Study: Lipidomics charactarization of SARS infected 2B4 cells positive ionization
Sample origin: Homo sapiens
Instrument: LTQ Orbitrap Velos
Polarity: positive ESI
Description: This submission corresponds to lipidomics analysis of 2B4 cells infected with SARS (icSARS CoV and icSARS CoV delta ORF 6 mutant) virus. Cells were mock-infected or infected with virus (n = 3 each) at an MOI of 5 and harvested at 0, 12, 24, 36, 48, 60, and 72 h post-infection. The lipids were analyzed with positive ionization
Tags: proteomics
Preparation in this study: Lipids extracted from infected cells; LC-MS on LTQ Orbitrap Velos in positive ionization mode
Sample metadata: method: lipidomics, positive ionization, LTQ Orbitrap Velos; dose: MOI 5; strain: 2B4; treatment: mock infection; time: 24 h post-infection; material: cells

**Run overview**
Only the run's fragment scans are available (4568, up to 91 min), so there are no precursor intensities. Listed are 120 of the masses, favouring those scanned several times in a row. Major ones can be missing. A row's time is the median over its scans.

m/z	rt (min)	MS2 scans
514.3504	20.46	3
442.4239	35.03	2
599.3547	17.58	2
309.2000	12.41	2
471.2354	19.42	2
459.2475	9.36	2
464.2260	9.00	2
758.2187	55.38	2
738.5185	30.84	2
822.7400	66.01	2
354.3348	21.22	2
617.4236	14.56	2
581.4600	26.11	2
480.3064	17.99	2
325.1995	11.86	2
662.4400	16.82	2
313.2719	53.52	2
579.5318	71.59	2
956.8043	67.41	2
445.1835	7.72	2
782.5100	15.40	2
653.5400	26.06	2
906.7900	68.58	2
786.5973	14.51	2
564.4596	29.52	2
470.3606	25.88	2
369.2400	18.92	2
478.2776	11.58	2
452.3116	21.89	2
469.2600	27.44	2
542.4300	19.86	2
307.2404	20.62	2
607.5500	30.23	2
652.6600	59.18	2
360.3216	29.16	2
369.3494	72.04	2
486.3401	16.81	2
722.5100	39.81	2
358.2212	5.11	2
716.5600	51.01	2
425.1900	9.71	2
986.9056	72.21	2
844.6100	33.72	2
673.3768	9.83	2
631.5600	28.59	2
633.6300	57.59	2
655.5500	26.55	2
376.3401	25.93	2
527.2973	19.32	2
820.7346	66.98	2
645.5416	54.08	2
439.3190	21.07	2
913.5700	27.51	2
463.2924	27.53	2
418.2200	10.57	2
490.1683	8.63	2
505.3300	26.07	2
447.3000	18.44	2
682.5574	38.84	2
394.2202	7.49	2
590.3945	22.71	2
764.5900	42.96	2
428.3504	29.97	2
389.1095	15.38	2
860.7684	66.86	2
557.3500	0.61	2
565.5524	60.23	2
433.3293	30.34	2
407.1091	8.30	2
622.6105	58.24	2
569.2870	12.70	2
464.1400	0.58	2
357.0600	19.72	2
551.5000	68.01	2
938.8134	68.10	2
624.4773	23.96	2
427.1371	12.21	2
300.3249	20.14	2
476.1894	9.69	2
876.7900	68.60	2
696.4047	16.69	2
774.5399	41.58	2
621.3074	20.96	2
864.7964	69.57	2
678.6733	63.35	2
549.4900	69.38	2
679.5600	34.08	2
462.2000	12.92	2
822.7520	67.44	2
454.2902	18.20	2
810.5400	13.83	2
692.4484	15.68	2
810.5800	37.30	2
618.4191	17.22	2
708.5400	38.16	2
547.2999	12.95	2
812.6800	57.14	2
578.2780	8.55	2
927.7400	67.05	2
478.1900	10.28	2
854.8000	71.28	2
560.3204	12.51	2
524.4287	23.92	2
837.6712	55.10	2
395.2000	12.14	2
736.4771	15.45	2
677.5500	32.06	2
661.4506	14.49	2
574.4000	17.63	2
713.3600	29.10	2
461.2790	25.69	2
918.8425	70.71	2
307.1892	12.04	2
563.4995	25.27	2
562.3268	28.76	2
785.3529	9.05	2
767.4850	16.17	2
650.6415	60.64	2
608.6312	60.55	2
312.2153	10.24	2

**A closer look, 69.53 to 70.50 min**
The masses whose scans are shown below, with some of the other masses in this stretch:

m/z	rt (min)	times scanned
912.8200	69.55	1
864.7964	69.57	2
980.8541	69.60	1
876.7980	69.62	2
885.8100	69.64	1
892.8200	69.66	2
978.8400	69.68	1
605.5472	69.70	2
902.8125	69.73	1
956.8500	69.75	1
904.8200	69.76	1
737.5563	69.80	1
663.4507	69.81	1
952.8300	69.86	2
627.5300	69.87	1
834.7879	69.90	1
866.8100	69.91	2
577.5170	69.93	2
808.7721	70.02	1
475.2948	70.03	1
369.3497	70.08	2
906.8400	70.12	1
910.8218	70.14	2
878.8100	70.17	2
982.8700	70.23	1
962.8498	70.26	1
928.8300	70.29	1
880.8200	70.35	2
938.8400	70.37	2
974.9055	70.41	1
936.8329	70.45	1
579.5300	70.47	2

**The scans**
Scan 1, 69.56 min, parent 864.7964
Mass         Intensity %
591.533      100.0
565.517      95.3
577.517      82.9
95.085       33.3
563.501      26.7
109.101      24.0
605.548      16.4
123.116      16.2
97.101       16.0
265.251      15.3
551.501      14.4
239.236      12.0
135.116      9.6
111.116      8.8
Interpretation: Level 3: TG 51:1 | C54H102O6 | [M+NH4]+. Only the total of carbons and double bonds is known.
Assigned peaks:
- 95.085 C7H11+
- 97.101 C7H13+
- 109.101 C8H13+
- 111.116 C8H15+
- 123.116 C9H15+
- 135.116 C10H15+
- 239.236 C16H31O+
- 265.251 C18H33O+
- 551.501 C35H67O4+
- 563.501 C36H67O4+
- 565.517 C36H69O4+
- 577.517 C37H69O4+
- 591.533 C38H71O4+
- 605.548 C39H73O4+

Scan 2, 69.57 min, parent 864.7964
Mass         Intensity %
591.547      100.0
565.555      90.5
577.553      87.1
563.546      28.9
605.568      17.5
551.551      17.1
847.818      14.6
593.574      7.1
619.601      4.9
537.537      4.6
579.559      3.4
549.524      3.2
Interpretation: Best ion formula, uncertain: C54H106NO6+.

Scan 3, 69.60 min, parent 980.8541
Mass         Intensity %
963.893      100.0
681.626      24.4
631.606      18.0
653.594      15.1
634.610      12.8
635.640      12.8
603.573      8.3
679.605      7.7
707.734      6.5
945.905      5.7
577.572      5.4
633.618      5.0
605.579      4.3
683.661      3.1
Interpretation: Best ion formula, uncertain: C63H114NO6+. A better scan would help confirm this. Some main peaks are unassigned, so the spectrum may be mixed.

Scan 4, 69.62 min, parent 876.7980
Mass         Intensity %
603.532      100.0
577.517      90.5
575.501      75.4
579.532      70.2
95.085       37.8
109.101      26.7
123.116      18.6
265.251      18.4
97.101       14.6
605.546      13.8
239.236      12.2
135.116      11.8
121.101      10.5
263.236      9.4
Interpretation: triacylglycerol; TG 52:2; C55H102O6; [M+NH4]+.
Assigned peaks:
- 95.085 C7H11+
- 97.101 C7H13+
- 109.101 C8H13+
- 121.101 C9H13+
- 123.116 C9H15+
- 135.116 C10H15+
- 239.236 C16H31O+
- 263.236 C18H31O+
- 265.251 C18H33O+
- 575.501 C37H67O4+
- 577.517 C37H69O4+
- 579.532 C37H71O4+
- 603.532 C39H71O4+
- 605.546 C39H73O4+

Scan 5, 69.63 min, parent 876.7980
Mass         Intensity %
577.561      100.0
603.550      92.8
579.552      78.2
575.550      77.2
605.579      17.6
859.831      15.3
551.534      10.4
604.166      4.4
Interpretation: Best ion formula, uncertain: C55H106NO6+. A better scan would help confirm this.

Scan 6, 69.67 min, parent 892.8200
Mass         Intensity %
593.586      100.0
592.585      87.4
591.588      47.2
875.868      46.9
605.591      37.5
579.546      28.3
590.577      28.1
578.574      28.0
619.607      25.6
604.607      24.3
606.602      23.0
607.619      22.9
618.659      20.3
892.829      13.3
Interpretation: Best ion formula, uncertain: C56H108NO6+. What was isolated is the M+2 isotope of that ion.

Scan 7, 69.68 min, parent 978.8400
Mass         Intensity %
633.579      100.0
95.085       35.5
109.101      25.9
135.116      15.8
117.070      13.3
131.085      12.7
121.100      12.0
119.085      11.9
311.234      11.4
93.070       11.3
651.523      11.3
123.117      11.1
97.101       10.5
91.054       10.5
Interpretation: Best ion formula, uncertain: C63H112NO6+.
Assigned peaks:
- 91.054 C7H7+
- 93.070 C7H9+
- 95.085 C7H11+
- 97.101 C7H13+
- 109.101 C8H13+
- 117.070 C9H9+
- 119.085 C9H11+
- 121.100 C9H13+
- 131.085 C10H11+
- 135.116 C10H15+
- 311.234 C22H31O+
- 633.579 C41H77O4+
- 651.523 C42H69NO4+•

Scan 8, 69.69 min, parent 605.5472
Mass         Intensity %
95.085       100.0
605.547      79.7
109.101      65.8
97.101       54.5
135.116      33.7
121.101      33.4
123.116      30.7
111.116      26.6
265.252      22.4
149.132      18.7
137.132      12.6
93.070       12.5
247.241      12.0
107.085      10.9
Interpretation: The ion is C39H73O4+. Likely class: Glycerolipids.
Assigned peaks:
- 93.070 C7H9+
- 95.085 C7H11+
- 97.101 C7H13+
- 107.085 C8H11+
- 109.101 C8H13+
- 111.116 C8H15+
- 121.101 C9H13+
- 123.116 C9H15+
- 135.116 C10H15+
- 137.132 C10H17+
- 149.132 C11H17+
- 247.241 C18H31+
- 265.252 C18H33O+
- 605.547 C39H73O4+ (precursor)

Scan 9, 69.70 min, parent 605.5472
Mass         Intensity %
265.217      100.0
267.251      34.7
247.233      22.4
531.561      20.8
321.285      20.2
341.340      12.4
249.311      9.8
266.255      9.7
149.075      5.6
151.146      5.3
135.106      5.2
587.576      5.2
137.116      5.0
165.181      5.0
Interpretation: The ion is C39H73O4+. A better scan would help confirm this.

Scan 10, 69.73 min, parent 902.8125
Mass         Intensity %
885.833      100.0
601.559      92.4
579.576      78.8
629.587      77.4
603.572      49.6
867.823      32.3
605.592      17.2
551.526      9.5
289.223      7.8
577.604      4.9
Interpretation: Best ion formula, uncertain: C57H108NO6+. A better scan would help confirm this.

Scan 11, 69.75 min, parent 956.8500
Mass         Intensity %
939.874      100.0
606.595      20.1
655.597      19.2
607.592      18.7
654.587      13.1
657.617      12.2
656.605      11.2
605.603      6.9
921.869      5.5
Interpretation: Best ion formula, uncertain: C61H112NO6+. What was isolated is the M+2 isotope of that ion.

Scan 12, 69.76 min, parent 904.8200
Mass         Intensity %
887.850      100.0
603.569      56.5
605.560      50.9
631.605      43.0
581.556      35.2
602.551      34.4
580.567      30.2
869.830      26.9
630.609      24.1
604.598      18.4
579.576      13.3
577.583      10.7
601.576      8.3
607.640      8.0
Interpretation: The ion is C57H108NO6+. What was isolated is the M+2 isotope of that ion.

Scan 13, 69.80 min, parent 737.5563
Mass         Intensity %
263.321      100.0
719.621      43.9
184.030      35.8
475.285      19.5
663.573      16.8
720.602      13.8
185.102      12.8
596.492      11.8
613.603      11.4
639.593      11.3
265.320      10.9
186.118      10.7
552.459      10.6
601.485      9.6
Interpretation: Best ion formula, uncertain: C42H78N2O6P+. A better scan would help confirm this.

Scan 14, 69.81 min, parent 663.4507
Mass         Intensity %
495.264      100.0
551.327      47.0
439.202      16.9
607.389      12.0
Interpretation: Tris(2,4-di-tert-butylphenyl)phosphate, C42H63O4P, [M+H]+, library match (level 2). SMILES CC(C)(C)c1ccc(OP(=O)(Oc2ccc(C(C)(C)C)cc2C(C)(C)C)Oc2ccc(C(C)(C)C)cc2C(C)(C)C)c(C(C)(C)C)c1. Class: Organic phosphoric acids and derivatives.
Assigned peaks:
- 439.202 C26H32O4P+
- 495.264 C30H40O4P+ (C12H24 lost)
- 551.327 C34H48O4P+ (C8H16 lost)
- 607.389 C38H56O4P+ (C4H8 lost)

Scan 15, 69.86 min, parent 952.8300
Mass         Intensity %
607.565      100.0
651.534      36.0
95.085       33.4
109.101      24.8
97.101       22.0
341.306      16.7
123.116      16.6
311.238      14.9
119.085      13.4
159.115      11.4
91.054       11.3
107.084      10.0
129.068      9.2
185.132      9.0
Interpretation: Level 3: TG 58:6 | C61H106O6 | [M+NH4]+.
Assigned peaks:
- 91.054 C7H7+
- 95.085 C7H11+
- 97.101 C7H13+
- 107.084 C8H11+
- 109.101 C8H13+
- 119.085 C9H11+
- 123.116 C9H15+
- 129.068 C10H9+
- 185.132 C14H17+
- 341.306 C24H39N+•
- 607.565 C39H75O4+
- 651.534 C43H71O4+

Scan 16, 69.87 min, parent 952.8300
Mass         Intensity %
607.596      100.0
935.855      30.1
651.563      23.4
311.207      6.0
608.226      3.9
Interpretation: The ion is C61H110NO6+. A better scan would help confirm this.

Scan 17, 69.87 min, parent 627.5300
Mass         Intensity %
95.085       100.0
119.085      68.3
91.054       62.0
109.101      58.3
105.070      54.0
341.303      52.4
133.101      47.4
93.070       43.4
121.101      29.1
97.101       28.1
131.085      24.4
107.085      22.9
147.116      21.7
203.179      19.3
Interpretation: Ion C41H71O4+, likely [M+H-H2O]+ of C41H72O5; structure open. Likely class: Glycerolipids.
Assigned peaks:
- 91.054 C7H7+
- 93.070 C7H9+
- 95.085 C7H11+
- 97.101 C7H13+
- 105.070 C8H9+
- 107.085 C8H11+
- 109.101 C8H13+
- 119.085 C9H11+
- 121.101 C9H13+
- 131.085 C10H11+
- 133.101 C10H13+
- 147.116 C11H15+
- 203.179 C15H23+
- 341.303 C21H41O3+

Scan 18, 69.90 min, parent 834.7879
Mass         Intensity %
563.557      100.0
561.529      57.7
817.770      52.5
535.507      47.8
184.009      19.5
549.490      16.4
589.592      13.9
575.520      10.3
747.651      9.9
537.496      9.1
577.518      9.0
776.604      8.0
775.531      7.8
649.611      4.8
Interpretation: The ion is C53H104NO5+.

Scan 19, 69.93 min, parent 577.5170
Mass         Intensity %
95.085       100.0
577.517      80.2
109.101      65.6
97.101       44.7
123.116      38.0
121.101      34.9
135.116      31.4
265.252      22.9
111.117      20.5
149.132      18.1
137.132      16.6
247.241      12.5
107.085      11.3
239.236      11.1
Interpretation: The ion is C37H69O4+. Likely class: Glycerolipids.
Assigned peaks:
- 95.085 C7H11+
- 97.101 C7H13+
- 107.085 C8H11+
- 109.101 C8H13+
- 111.117 C8H15+
- 121.101 C9H13+
- 123.116 C9H15+
- 135.116 C10H15+
- 137.132 C10H17+
- 149.132 C11H17+
- 239.236 C16H31O+
- 247.241 C18H31+
- 265.252 C18H33O+
- 577.517 C37H69O4+ (precursor)

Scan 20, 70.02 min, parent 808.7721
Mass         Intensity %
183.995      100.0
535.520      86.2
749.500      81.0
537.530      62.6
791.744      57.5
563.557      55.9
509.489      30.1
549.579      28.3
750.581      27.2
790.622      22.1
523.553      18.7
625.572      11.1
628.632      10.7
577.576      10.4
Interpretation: Best ion formula, uncertain: C51H102NO5+.

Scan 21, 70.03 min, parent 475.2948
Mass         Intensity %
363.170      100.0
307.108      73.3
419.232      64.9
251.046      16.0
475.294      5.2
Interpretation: Ion C28H44O4P+, likely [M+H]+ of C28H43O4P; structure open. Likely class: Organic phosphoric acids and derivatives.
Ranked candidates for C28H43O4P [M+H]+:
- bis(2,4-ditert-butylphenyl) hydrogen phosphate, CC(C)(C)c1ccc(OP(=O)(O)Oc2ccc(C(C)(C)C)cc2C(C)(C)C)c(C(C)(C)C)c1: 0.35
- not listed: 0.65
Assigned peaks:
- 251.046 C12H12O4P+
- 307.108 C16H20O4P+ (C12H24 lost)
- 363.170 C20H28O4P+ (C8H16 lost)
- 419.232 C24H36O4P+ (C4H8 lost)
- 475.294 C28H44O4P+ (precursor)

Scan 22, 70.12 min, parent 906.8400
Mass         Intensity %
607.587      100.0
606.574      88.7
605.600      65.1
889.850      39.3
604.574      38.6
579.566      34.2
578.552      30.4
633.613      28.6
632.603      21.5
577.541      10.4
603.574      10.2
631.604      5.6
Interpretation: Best ion formula, uncertain: C57H112NO6+. A better scan would help confirm this.

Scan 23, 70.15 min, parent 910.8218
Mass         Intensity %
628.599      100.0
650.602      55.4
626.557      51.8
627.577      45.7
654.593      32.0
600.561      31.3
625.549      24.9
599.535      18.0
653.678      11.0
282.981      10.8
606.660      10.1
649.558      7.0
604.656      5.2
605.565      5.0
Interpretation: Best ion formula, uncertain: C59H108NO5+. A better scan would help confirm this.
Assigned peaks:
- 599.535 C40H71O3+
- 605.565 C43H73O+
- 628.599 C42H78NO2+
- 653.678 C43H89O3+
- 654.593 C44H78O3+•

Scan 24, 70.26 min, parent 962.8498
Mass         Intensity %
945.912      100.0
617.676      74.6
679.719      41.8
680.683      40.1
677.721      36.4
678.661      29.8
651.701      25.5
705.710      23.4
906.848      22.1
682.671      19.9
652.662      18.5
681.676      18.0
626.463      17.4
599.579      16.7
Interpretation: Best ion formula, uncertain: C63H112NO5+. Another ion of the same compound would help confirm this.

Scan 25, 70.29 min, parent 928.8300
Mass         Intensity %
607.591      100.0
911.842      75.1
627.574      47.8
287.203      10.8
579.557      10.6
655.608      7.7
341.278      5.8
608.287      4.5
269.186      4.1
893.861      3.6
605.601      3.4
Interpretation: Best ion formula, uncertain: C59H110NO6+.

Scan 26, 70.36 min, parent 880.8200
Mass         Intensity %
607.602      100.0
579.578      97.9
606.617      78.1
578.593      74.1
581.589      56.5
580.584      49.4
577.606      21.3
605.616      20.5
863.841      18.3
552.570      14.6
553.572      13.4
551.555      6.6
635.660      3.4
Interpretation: Best ion formula, uncertain: C55H108NO6+. What was isolated is the M+2 isotope of that ion.

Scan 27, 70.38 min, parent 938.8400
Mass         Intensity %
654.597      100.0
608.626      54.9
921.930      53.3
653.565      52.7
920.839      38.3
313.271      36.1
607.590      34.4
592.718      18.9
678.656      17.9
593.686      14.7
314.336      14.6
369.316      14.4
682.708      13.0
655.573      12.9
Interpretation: Best ion formula, uncertain: C61H110NO5+. What was isolated is the M+2 isotope of that ion.

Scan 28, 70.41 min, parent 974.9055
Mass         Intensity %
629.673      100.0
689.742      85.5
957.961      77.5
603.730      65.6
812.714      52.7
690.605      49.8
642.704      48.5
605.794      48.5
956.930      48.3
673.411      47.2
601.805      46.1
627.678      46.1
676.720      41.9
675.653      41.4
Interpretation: Best ion formula, uncertain: C62H120NO6+.

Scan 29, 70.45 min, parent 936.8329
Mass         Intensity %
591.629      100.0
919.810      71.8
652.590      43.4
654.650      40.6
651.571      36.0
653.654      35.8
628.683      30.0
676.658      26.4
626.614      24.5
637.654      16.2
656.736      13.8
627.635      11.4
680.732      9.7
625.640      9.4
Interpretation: Best ion formula, uncertain: C61H110NO5+. A better scan would help confirm this.
Assigned peaks:
- 651.571 C44H75O3+
- 676.658 C44H86NO3+
- 919.810 C61H107O5+ (NH3 lost)

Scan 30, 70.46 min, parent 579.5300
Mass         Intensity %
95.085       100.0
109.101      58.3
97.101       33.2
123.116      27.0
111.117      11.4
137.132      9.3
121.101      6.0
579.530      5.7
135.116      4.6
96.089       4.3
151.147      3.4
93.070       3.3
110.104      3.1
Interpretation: The ion is C37H71O4+. Likely class: Glycerolipids.
Assigned peaks:
- 95.085 C7H11+
- 97.101 C7H13+
- 109.101 C8H13+
- 111.117 C8H15+
- 121.101 C9H13+
- 123.116 C9H15+
- 135.116 C10H15+
- 137.132 C10H17+
- 579.530 C37H71O4+ (precursor)

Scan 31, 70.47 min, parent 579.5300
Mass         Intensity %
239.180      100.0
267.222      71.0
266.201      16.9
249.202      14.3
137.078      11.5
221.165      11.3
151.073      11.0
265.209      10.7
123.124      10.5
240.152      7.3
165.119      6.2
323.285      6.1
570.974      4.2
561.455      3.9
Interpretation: The ion is C37H71O4+. A better scan would help confirm this.

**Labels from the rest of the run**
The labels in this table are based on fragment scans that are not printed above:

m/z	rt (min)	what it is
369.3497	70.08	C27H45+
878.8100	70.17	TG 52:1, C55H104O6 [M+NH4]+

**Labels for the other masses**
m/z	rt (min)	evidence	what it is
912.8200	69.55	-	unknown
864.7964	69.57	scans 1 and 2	TG 51:1, C54H102O6 [M+NH4]+
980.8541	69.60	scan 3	tentatively C63H114NO6+ (the spectrum may be mixed)
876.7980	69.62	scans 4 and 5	TG 52:2, C55H102O6 [M+NH4]+
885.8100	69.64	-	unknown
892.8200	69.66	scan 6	perhaps an isotope peak of C56H108NO6+
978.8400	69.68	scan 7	tentatively C63H112NO6+
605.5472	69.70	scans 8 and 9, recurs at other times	C39H73O4+ (perhaps background, or a peak's tail)
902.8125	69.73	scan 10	tentatively C57H108NO6+
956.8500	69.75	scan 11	perhaps an isotope peak of C61H112NO6+
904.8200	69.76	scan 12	perhaps an isotope peak of C57H108NO6+
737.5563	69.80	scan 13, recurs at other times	tentatively C42H78N2O6P+ (perhaps background, or a peak's tail)
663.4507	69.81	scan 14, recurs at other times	putatively Tris(2,4-di-tert-butylphenyl)phosphate, C42H63O4P [M+H]+, usually a lab contaminant (perhaps background, or a peak's tail)
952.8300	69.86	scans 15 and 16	TG 58:6, C61H106O6 [M+NH4]+
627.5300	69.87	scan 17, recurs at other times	probably C41H72O5 [M+H-H2O]+ (perhaps background, or a peak's tail)
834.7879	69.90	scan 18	probably C53H104NO5+
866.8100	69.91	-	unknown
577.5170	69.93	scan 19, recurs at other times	C37H69O4+ (perhaps background, or a peak's tail)
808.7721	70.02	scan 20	tentatively C51H102NO5+
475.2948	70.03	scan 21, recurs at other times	probably C28H43O4P [M+H]+ (perhaps background, or a peak's tail)
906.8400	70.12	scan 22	tentatively C57H112NO6+
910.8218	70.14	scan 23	tentatively C59H108NO5+
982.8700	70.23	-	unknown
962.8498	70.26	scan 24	tentatively C63H112NO5+
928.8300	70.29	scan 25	tentatively C59H110NO6+
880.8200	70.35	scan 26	perhaps an isotope peak of C55H108NO6+
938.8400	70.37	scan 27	perhaps an isotope peak of C61H110NO5+
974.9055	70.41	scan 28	tentatively C62H120NO6+
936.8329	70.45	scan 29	tentatively C61H110NO5+
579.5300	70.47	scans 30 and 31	C37H71O4+